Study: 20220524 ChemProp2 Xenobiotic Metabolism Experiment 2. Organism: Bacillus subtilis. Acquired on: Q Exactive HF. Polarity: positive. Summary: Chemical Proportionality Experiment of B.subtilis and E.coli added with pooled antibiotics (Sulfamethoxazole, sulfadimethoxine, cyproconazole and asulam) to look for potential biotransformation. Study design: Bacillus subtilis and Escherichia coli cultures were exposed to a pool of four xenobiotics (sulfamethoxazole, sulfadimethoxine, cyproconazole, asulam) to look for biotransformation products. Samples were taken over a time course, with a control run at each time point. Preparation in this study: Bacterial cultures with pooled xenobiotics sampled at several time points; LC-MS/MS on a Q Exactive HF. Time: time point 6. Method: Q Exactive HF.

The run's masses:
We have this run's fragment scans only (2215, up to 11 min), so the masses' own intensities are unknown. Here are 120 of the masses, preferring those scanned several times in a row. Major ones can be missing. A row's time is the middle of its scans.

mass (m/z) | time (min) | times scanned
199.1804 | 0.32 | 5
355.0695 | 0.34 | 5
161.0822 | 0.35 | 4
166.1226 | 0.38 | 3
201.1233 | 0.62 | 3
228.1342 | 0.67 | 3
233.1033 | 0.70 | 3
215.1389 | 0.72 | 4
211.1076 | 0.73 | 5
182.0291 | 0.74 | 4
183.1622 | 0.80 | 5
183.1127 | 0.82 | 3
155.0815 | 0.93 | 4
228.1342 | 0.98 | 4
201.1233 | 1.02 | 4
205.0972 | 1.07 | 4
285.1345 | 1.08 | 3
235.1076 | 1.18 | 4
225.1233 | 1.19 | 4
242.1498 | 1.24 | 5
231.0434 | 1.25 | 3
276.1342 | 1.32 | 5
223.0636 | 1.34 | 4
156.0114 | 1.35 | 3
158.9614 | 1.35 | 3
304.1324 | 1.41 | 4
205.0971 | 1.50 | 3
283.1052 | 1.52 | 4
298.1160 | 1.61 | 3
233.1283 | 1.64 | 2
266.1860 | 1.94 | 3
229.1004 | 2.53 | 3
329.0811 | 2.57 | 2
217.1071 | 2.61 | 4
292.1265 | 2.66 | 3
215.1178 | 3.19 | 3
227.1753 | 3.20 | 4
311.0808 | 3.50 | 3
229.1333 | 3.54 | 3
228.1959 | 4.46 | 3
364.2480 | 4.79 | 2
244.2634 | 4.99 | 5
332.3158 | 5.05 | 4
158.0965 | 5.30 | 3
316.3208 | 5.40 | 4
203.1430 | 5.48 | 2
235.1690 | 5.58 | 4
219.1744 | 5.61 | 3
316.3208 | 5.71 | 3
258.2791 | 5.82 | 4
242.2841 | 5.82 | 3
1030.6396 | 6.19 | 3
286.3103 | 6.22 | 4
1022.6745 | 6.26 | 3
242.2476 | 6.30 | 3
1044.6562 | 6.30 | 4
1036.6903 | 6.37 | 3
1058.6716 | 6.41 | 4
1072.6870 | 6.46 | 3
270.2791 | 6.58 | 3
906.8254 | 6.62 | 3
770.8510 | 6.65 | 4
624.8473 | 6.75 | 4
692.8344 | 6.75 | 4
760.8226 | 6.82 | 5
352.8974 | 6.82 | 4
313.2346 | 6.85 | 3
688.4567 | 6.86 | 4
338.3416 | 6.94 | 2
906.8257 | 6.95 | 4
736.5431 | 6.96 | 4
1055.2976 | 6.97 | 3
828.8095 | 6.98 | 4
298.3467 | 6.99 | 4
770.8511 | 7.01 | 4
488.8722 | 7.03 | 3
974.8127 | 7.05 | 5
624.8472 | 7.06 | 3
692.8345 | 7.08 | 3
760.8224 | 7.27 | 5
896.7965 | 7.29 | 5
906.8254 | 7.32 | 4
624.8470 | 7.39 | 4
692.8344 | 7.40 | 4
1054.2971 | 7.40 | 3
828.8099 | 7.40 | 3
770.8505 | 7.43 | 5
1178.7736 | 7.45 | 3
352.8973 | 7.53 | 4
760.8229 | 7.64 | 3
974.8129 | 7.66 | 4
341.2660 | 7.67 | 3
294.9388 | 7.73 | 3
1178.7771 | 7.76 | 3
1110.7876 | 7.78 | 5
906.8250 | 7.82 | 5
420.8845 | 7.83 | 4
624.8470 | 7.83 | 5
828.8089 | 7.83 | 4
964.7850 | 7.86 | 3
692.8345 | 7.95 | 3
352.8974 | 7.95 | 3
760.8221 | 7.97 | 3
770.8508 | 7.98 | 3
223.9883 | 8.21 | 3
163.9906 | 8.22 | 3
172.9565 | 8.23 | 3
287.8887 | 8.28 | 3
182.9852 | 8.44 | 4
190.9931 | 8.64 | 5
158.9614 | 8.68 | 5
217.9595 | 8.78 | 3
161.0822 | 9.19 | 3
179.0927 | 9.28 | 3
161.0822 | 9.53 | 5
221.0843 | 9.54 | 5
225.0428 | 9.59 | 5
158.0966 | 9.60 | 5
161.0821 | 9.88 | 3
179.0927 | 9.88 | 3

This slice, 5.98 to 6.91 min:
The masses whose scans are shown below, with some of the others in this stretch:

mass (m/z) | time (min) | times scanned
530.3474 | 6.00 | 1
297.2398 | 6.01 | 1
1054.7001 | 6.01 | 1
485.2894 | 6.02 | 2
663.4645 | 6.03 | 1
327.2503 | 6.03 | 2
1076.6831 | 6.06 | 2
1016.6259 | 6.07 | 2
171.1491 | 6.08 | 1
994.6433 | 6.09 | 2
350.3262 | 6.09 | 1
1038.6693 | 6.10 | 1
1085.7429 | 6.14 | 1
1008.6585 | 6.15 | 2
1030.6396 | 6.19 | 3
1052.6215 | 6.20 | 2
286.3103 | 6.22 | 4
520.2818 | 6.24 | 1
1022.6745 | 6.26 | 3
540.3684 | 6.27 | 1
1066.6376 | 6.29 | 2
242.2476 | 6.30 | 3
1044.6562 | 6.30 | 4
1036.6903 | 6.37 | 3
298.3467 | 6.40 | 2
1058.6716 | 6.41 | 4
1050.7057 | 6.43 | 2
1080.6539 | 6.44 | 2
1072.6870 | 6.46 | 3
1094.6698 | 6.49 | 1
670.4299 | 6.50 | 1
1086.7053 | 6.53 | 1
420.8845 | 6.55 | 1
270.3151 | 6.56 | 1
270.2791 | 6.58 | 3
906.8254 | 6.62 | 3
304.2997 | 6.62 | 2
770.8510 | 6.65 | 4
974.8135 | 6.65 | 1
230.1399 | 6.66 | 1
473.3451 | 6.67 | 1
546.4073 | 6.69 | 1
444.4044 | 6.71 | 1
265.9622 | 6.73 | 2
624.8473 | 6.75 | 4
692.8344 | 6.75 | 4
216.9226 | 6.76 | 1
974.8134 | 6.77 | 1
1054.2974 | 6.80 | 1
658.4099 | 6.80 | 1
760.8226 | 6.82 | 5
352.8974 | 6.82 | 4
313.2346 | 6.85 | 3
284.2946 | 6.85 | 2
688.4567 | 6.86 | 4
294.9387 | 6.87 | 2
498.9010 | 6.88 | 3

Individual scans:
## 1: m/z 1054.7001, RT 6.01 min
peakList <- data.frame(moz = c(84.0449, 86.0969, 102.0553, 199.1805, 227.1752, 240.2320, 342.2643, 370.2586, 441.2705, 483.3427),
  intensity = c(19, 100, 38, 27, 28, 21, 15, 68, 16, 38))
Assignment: [M+H]+ of C53H95N7O14; a weak lead is CCC(C)CCCCCCCCC(O)CC(=O)NC(CCC(=O)O)C(=O)NC(CC(C)C)C(=O)NC(CC(C)C)C(=O)NC(C(=O)NC(CC(=O)O)C(=O)NC(CC(C)C)C(=O)NC(CC(C)C)C(=O)O)C(C)C or something close to it. Class: Carboxylic acids and derivatives.
Candidates for C53H95N7O14 [M+H]+, with the chance of each: CCC(C)CCCCCCCCC(O)CC(=O)NC(CCC(=O)O)C(=O)NC(CC(C)C)C(=O)NC(CC(C)C)C(=O)NC(C(=O)NC(CC(=O)O)C(=O)NC(CC(C)C)C(=O)NC(CC(C)C)C(=O)O)C(C)C (19%) | CC(C)CCCCCCCCCC(O)CC(=O)NC(CCC(=O)O)C(=O)NC(CC(C)C)C(=O)NC(CC(C)C)C(=O)NC(C(=O)NC(CC(=O)O)C(=O)NC(CC(C)C)C(=O)NC(CC(C)C)C(=O)O)C(C)C (12%) | Gageostatin B, CCC(C)CC(C)CCCCCC(O)CC(=O)NC(CCC(=O)O)C(=O)NC(CC(C)C)C(=O)NC(CC(C)C)C(=O)NC(C(=O)NC(CC(=O)O)C(=O)NC(CC(C)C)C(=O)NC(CC(C)C)C(=O)O)C(C)C (5%) | other (64%)
Peaks: 84.0449 = C4H6NO+ | 86.0969 = C5H12N+ | 102.0553 = C4H8NO2+ | 199.1805 = C11H23N2O+ | 227.1752 = C12H23N2O2+ | 240.2320 = C15H30NO+ | 342.2643 = C19H36NO4+ | 370.2586 = C20H36NO5+ | 483.3427 = C26H47N2O6+

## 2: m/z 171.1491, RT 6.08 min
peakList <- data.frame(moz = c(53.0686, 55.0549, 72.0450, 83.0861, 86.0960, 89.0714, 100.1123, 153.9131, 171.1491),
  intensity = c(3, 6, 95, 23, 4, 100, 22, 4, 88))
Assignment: Likely formula C9H18N2O ([M+H]+, ion C9H19N2O+).
Candidates for C9H18N2O [M+H]+, with the chance of each: 3-Cyclohexyl-1,1-dimethylurea, CN(C)C(=O)NC1CCCCC1 (28%) | other (72%)
Peaks: 55.0549 = C4H7+ (loss of C5H12N2O) | 72.0450 = C3H6NO+ (loss of C6H13N) | 83.0861 = C6H11+ (loss of C3H8N2O) | 86.0960 = C5H12N+ (loss of C4H7NO) | 89.0714 = C3H9N2O+ (loss of C6H10) | 100.1123 = C6H14N+ (loss of C3H5NO) | 171.1491 = C9H19N2O+ precursor

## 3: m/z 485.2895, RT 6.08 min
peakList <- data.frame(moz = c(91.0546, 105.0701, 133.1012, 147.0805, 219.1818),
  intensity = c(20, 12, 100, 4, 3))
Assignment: [M+H]+ of C29H40O6, probably CCCc1ccc(C2OC(C(O)CO)C3OC(c4ccc(CCC)cc4)OC(CCC)C3O2)cc1. Class: Benzene and substituted derivatives.
Candidates for C29H40O6 [M+H]+, with the chance of each: CCCc1ccc(C2OC(C(O)CO)C3OC(c4ccc(CCC)cc4)OC(CCC)C3O2)cc1 (87%) | other (13%)
Peaks: 91.0546 = C7H7+ benzyl/tropylium | 105.0701 = C8H9+ | 133.1012 = C10H13+

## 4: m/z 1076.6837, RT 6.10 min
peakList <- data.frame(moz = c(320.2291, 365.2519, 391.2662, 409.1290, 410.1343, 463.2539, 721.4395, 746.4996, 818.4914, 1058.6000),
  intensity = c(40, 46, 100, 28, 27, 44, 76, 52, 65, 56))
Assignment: Appears at about the same time as scan 1, and together they fit one molecule, C53H95N7O14, as [M+H]+ there and [M+Na]+ here. So this ion is probably C53H95N7NaO14+.
Peaks: 320.2291 = C13H30N5O4+ | 391.2662 = C16H35N6O5+

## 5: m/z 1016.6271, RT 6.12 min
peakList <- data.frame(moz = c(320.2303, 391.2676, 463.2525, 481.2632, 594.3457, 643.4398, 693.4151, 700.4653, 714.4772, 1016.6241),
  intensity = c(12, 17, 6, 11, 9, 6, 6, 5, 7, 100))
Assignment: [M+Na]+ of C50H87N7O13; a weak lead is CC(C)CCCCCCCC1CC(=O)NC(CCC(=O)O)C(=O)NC(CC(C)C)C(=O)NC(CC(C)C)C(=O)NC(C(C)C)C(=O)NC(CC(=O)O)C(=O)NC(CC(C)C)C(=O)NC(C(C)C)C(=O)O1 or something close to it. Class: Peptidomimetics.
Candidates for C50H87N7O13 [M+Na]+, with the chance of each: CC(C)CCCCCCCC1CC(=O)NC(CCC(=O)O)C(=O)NC(CC(C)C)C(=O)NC(CC(C)C)C(=O)NC(C(C)C)C(=O)NC(CC(=O)O)C(=O)NC(CC(C)C)C(=O)NC(C(C)C)C(=O)O1 (43%) | CCC(C)CCCCCCC1CC(=O)NC(CCC(=O)O)C(=O)NC(CC(C)C)C(=O)NC(CC(C)C)C(=O)NC(C(C)C)C(=O)NC(CC(=O)O)C(=O)NC(CC(C)C)C(=O)NC(C(C)C)C(=O)O1 (6%) | other (51%)

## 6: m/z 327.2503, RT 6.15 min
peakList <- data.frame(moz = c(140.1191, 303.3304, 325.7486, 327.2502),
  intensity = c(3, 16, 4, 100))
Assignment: The ion is C17H36NaO4+. Another ion of the same compound would help confirm this.

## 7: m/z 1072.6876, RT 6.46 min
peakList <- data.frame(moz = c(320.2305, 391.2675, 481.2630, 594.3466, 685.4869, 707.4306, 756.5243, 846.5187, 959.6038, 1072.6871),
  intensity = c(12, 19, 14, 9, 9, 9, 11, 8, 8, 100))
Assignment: Surfactin D, CC(C)CCCCCCCCCCC1CC(=O)NC(CCC(=O)O)C(=O)NC(CC(C)C)C(=O)NC(CC(C)C)C(=O)NC(C(C)C)C(=O)NC(CC(=O)O)C(=O)NC(CC(C)C)C(=O)NC(CC(C)C)C(=O)O1 or a close isomer (C54H95N7O13, [M+Na]+). Class: Peptidomimetics.
Candidates for C54H95N7O13 [M+Na]+, with the chance of each: Surfactin D, CC(C)CCCCCCCCCCC1CC(=O)NC(CCC(=O)O)C(=O)NC(CC(C)C)C(=O)NC(CC(C)C)C(=O)NC(C(C)C)C(=O)NC(CC(=O)O)C(=O)NC(CC(C)C)C(=O)NC(CC(C)C)C(=O)O1 (35%) | CCC(C)CCCCCCCCC1CC(=O)NC(CCC(=O)OC)C(=O)NC(CC(C)C)C(=O)NC(CC(C)C)C(=O)NC(C(C)C)C(=O)NC(CC(=O)O)C(=O)NC(CC(C)C)C(=O)NC(CC(C)C)C(=O)O1 (9%) | CCCC1NC(=O)C(CCC(=O)O)NC(=O)CC(CCCCCCCCCCCC(C)C)OC(=O)C(C(C)C)NC(=O)C(CC(C)C)NC(=O)C(CC(=O)O)NC(=O)C(CC(C)C)NC(=O)C(CC(C)C)NC1=O (7%) | CCC(C)C1NC(=O)C(CC(C)C)NC(=O)C(CC(=O)O)NC(=O)C(C(C)C)NC(=O)C(CC(C)C)NC(=O)C(CC(C)C)NC(=O)C(CCC(=O)O)NC(=O)CC(CCCCCCCCCCC(C)C)OC1=O (in silico) (4%) | CCC(C)CCCCCCCCC1CC(=O)NC(CCC(=O)OC)C(=O)NC(CC(C)C)C(=O)NC(CC(C)C)C(=O)NC(C(C)C)C(=O)NC(CC(=O)O)C(=O)NC(CC(C)C)C(=O)NC(C(C)CC)C(=O)O1 (4%) | other (41%)
Peaks: 959.6038 = C48H84N6NaO12+ (loss of C6H11NO) | 1072.6871 = C54H95N7NaO13+ precursor

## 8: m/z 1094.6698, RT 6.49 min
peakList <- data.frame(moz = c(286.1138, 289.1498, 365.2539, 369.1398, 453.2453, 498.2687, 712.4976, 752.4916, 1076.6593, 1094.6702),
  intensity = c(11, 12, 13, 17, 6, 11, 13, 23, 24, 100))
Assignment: Appears at about the same time as scan 7, and together they fit one molecule, C54H95N7O13, as [M+Na]+ there and [M+2Na-H]+ here. Without that clue: Precursor loses H2O to 1076.6593.

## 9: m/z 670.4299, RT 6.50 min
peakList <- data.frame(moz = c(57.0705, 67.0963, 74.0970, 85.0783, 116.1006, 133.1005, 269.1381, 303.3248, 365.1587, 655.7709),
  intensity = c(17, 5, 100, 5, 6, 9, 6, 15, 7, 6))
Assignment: Ranked ion formulas (unconfirmed): C32H65NO11P+ 0.17. Small ions: 74.0970 C4H12N+.

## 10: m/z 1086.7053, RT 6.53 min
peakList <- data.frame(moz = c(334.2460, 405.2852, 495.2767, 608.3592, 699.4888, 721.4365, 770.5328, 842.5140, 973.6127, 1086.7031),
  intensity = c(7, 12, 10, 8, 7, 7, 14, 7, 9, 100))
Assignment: Ion formula probably C55H97N7NaO13+. A better scan would help confirm this.
Peaks: 973.6127 = C52H85N4O13+ | 1086.7031 = C55H97N7NaO13+ precursor

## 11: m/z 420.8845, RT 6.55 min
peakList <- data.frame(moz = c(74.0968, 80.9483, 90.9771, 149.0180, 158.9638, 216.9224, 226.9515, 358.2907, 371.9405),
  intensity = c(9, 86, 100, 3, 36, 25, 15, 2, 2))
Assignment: Likely inorganic or metal-containing ion.

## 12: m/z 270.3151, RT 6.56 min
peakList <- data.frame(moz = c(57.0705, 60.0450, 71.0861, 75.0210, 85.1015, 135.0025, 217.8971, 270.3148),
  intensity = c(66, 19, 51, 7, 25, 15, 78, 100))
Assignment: The ion is C18H40N+. Class: Organonitrogen compounds.
Peaks: 57.0705 = C4H9+ | 71.0861 = C5H11+ (loss of C13H29N) | 85.1015 = C6H13+ (loss of C12H27N) | 270.3148 = C18H40N+ precursor

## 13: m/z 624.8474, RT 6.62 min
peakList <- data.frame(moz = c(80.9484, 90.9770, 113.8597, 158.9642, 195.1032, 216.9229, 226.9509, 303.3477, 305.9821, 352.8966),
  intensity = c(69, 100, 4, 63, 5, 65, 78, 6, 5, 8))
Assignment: Likely inorganic or metal-containing ion.

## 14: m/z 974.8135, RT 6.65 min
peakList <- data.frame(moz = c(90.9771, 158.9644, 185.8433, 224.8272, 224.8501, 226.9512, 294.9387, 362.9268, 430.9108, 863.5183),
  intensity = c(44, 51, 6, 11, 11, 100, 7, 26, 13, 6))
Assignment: Likely salt cluster ion.

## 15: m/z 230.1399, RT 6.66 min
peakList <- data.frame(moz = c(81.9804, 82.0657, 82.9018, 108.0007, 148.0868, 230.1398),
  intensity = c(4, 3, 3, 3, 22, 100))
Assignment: Likely formula C12H15N5 ([M+H]+, ion C12H16N5+).
Peaks: 82.0657 = C5H8N+ (loss of C7H8N4) | 148.0868 = C8H10N3+ (loss of C4H6N2) | 230.1398 = C12H16N5+ precursor

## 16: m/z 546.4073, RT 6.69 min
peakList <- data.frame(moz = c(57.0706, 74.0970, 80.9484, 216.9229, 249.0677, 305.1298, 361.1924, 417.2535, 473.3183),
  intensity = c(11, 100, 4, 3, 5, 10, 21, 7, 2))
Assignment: Ranked ion formulas (unconfirmed): C33H57NO3P+ 0.13. Small ions: 74.0970 C4H12N+.

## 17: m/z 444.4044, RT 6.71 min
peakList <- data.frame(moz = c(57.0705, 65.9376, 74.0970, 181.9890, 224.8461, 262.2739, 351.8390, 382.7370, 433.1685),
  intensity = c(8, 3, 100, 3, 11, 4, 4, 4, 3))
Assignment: The ion is C26H54NO4+. A better scan would help confirm this.
Candidates for C26H53NO4 [M+H]+, with the chance of each: (1-hydroxy-3-octadecoxypropan-2-yl) N-butylcarbamate, CCCCCCCCCCCCCCCCCCOCC(CO)OC(=O)NCCCC (19%) | other (81%)
Peaks: 57.0705 = C4H9+ | 74.0970 = C4H12N+

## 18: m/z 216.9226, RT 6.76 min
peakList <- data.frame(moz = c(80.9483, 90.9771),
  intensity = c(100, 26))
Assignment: Probably not a sample metabolite as such: salt cluster ion, C2H2O4ClNa4+.

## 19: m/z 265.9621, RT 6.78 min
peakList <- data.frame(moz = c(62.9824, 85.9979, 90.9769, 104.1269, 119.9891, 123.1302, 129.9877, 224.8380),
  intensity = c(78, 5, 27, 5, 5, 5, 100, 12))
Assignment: Likely inorganic or metal-containing ion.

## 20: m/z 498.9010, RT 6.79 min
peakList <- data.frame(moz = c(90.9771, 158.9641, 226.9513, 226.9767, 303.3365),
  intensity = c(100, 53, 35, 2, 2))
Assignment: Likely salt cluster ion.

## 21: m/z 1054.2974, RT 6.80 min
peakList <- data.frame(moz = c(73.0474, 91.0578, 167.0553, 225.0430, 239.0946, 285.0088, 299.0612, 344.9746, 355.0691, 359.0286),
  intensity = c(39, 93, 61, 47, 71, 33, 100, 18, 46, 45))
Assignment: Likely siloxane background ion.

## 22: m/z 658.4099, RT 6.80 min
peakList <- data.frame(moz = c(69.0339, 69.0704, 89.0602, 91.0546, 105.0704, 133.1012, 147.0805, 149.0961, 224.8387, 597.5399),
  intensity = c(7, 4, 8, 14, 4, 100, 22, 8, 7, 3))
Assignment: Ranked ion formulas (unconfirmed): C41H56NO6+ 0.65. Assuming C41H56NO6+: assigned product ions: 149.0961 C10H13O+, 147.0805 C10H11O+, 133.1012 C10H13+, 91.0546 C7H7+, 69.0339 C4H5O+.

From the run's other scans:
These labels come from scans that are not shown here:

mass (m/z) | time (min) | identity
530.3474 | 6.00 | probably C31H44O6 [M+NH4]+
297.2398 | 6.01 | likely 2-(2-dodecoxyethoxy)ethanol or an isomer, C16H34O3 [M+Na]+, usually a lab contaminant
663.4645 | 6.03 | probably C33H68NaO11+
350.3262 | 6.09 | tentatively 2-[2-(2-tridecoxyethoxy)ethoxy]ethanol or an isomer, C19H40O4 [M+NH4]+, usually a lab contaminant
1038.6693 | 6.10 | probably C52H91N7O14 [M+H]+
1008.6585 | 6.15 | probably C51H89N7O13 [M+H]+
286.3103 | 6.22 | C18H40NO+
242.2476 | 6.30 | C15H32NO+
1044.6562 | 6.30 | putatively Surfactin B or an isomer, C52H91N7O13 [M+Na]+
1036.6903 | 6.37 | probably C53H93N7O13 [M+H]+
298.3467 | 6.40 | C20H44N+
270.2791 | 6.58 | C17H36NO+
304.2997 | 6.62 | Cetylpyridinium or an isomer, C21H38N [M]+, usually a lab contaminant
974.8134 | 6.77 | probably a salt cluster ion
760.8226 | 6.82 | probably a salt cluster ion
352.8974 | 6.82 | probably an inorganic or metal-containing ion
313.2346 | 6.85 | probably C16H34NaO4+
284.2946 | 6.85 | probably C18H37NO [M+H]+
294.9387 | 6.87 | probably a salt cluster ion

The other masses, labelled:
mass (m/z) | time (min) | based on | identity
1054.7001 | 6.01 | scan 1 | tentatively CCC(C)CCCCCCCCC(O)CC(=O)NC(CCC(=O)O)C(=O)NC(CC(C)C)C(=O)NC(CC(C)C)C(=O)NC(C(=O)NC(CC(=O)O)C(=O)NC(CC(C)C)C(=O)NC(CC(C)C)C(=O)O)C(C)C or an isomer, C53H95N7O14 [M+H]+
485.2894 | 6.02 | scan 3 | likely CCCc1ccc(C2OC(C(O)CO)C3OC(c4ccc(CCC)cc4)OC(CCC)C3O2)cc1, C29H40O6 [M+H]+
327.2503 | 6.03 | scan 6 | probably C17H36NaO4+
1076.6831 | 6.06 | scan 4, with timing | probably [M+Na]+ of the molecule that gives 1054.7001 (C53H95N7O14)
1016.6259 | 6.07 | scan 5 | tentatively CC(C)CCCCCCCC1CC(=O)NC(CCC(=O)O)C(=O)NC(CC(C)C)C(=O)NC(CC(C)C)C(=O)NC(C(C)C)C(=O)NC(CC(=O)O)C(=O)NC(CC(C)C)C(=O)NC(C(C)C)C(=O)O1 or an isomer, C50H87N7O13 [M+Na]+
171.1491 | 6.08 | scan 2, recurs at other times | probably C9H18N2O [M+H]+ (perhaps background, or a peak's tail)
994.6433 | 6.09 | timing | probably [M+H]+ of the molecule that gives 1016.6259 (C50H87N7O13)
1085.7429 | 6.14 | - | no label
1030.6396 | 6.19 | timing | probably [M+Na]+ of the molecule that gives 1008.6585 (C51H89N7O13)
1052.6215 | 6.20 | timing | probably [M+2Na-H]+ of the molecule that gives 1008.6585 (C51H89N7O13)
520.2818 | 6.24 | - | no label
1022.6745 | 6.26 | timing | probably [M+H]+ of the molecule that gives 1044.6562 (putatively Surfactin B or an isomer)
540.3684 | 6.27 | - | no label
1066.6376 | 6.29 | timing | probably [M+2Na-H]+ of the molecule that gives 1044.6562 (putatively Surfactin B or an isomer)
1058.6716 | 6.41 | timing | probably [M+Na]+ of the molecule that gives 1036.6903 (C53H93N7O13)
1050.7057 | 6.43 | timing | probably [M+H]+ of the molecule that gives 1072.6870 (Surfactin D or an isomer)
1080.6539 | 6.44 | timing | probably [M+2Na-H]+ of the molecule that gives 1036.6903 (C53H93N7O13)
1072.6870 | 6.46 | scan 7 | Surfactin D or an isomer, C54H95N7O13 [M+Na]+
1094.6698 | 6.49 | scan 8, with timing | probably [M+2Na-H]+ of the molecule that gives 1072.6870 (Surfactin D or an isomer)
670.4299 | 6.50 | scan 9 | no label
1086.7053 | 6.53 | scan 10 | tentatively C55H97N7NaO13+
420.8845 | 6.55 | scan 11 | probably an inorganic or metal-containing ion
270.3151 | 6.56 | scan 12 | C18H40N+
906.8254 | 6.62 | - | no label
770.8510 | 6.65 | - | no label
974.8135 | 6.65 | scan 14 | probably a salt cluster ion
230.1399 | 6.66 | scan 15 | probably C12H15N5 [M+H]+
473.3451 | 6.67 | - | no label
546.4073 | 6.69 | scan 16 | no label
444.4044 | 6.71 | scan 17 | probably C26H54NO4+
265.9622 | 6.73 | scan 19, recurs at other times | probably an inorganic or metal-containing ion (perhaps background, or a peak's tail)
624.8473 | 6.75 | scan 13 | probably an inorganic or metal-containing ion
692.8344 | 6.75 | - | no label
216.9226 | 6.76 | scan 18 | probably a salt cluster ion
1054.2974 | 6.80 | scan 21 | probably a siloxane background ion
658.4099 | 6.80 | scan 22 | no label
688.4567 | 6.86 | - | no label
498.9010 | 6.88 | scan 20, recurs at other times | probably a salt cluster ion (perhaps background, or a peak's tail)

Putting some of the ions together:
- At 6.01 min, 2 masses probably come from one molecule, tentatively CCC(C)CCCCCCCCC(O)CC(=O)NC(CCC(=O)O)C(=O)NC(CC(C)C)C(=O)NC(CC(C)C)C(=O)NC(C(=O)NC(CC(=O)O)C(=O)NC(CC(C)C)C(=O)NC(CC(C)C)C(=O)O)C(C)C or an isomer (C53H95N7O14): 1054.7001 [M+H]+ and 1076.6831 [M+Na]+.
- At 6.07 min, 2 masses probably come from one molecule, tentatively CC(C)CCCCCCCC1CC(=O)NC(CCC(=O)O)C(=O)NC(CC(C)C)C(=O)NC(CC(C)C)C(=O)NC(C(C)C)C(=O)NC(CC(=O)O)C(=O)NC(CC(C)C)C(=O)NC(C(C)C)C(=O)O1 or an isomer (C50H87N7O13): 1016.6259 [M+Na]+ and 994.6433 [M+H]+.
- At 6.15 min, 3 masses probably come from one molecule, C51H89N7O13: 1008.6585 [M+H]+, 1030.6396 [M+Na]+ and 1052.6215 [M+2Na-H]+.
- At 6.30 min, 3 masses probably come from one molecule, putatively Surfactin B or an isomer (C52H91N7O13): 1044.6562 [M+Na]+, 1022.6745 [M+H]+ and 1066.6376 [M+2Na-H]+.
- At 6.37 min, 3 masses probably come from one molecule, C53H93N7O13: 1036.6903 [M+H]+, 1058.6716 [M+Na]+ and 1080.6539 [M+2Na-H]+.
- At 6.46 min, 3 masses probably come from one molecule, Surfactin D or an isomer (C54H95N7O13): 1072.6870 [M+Na]+, 1050.7057 [M+H]+ and 1094.6698 [M+2Na-H]+.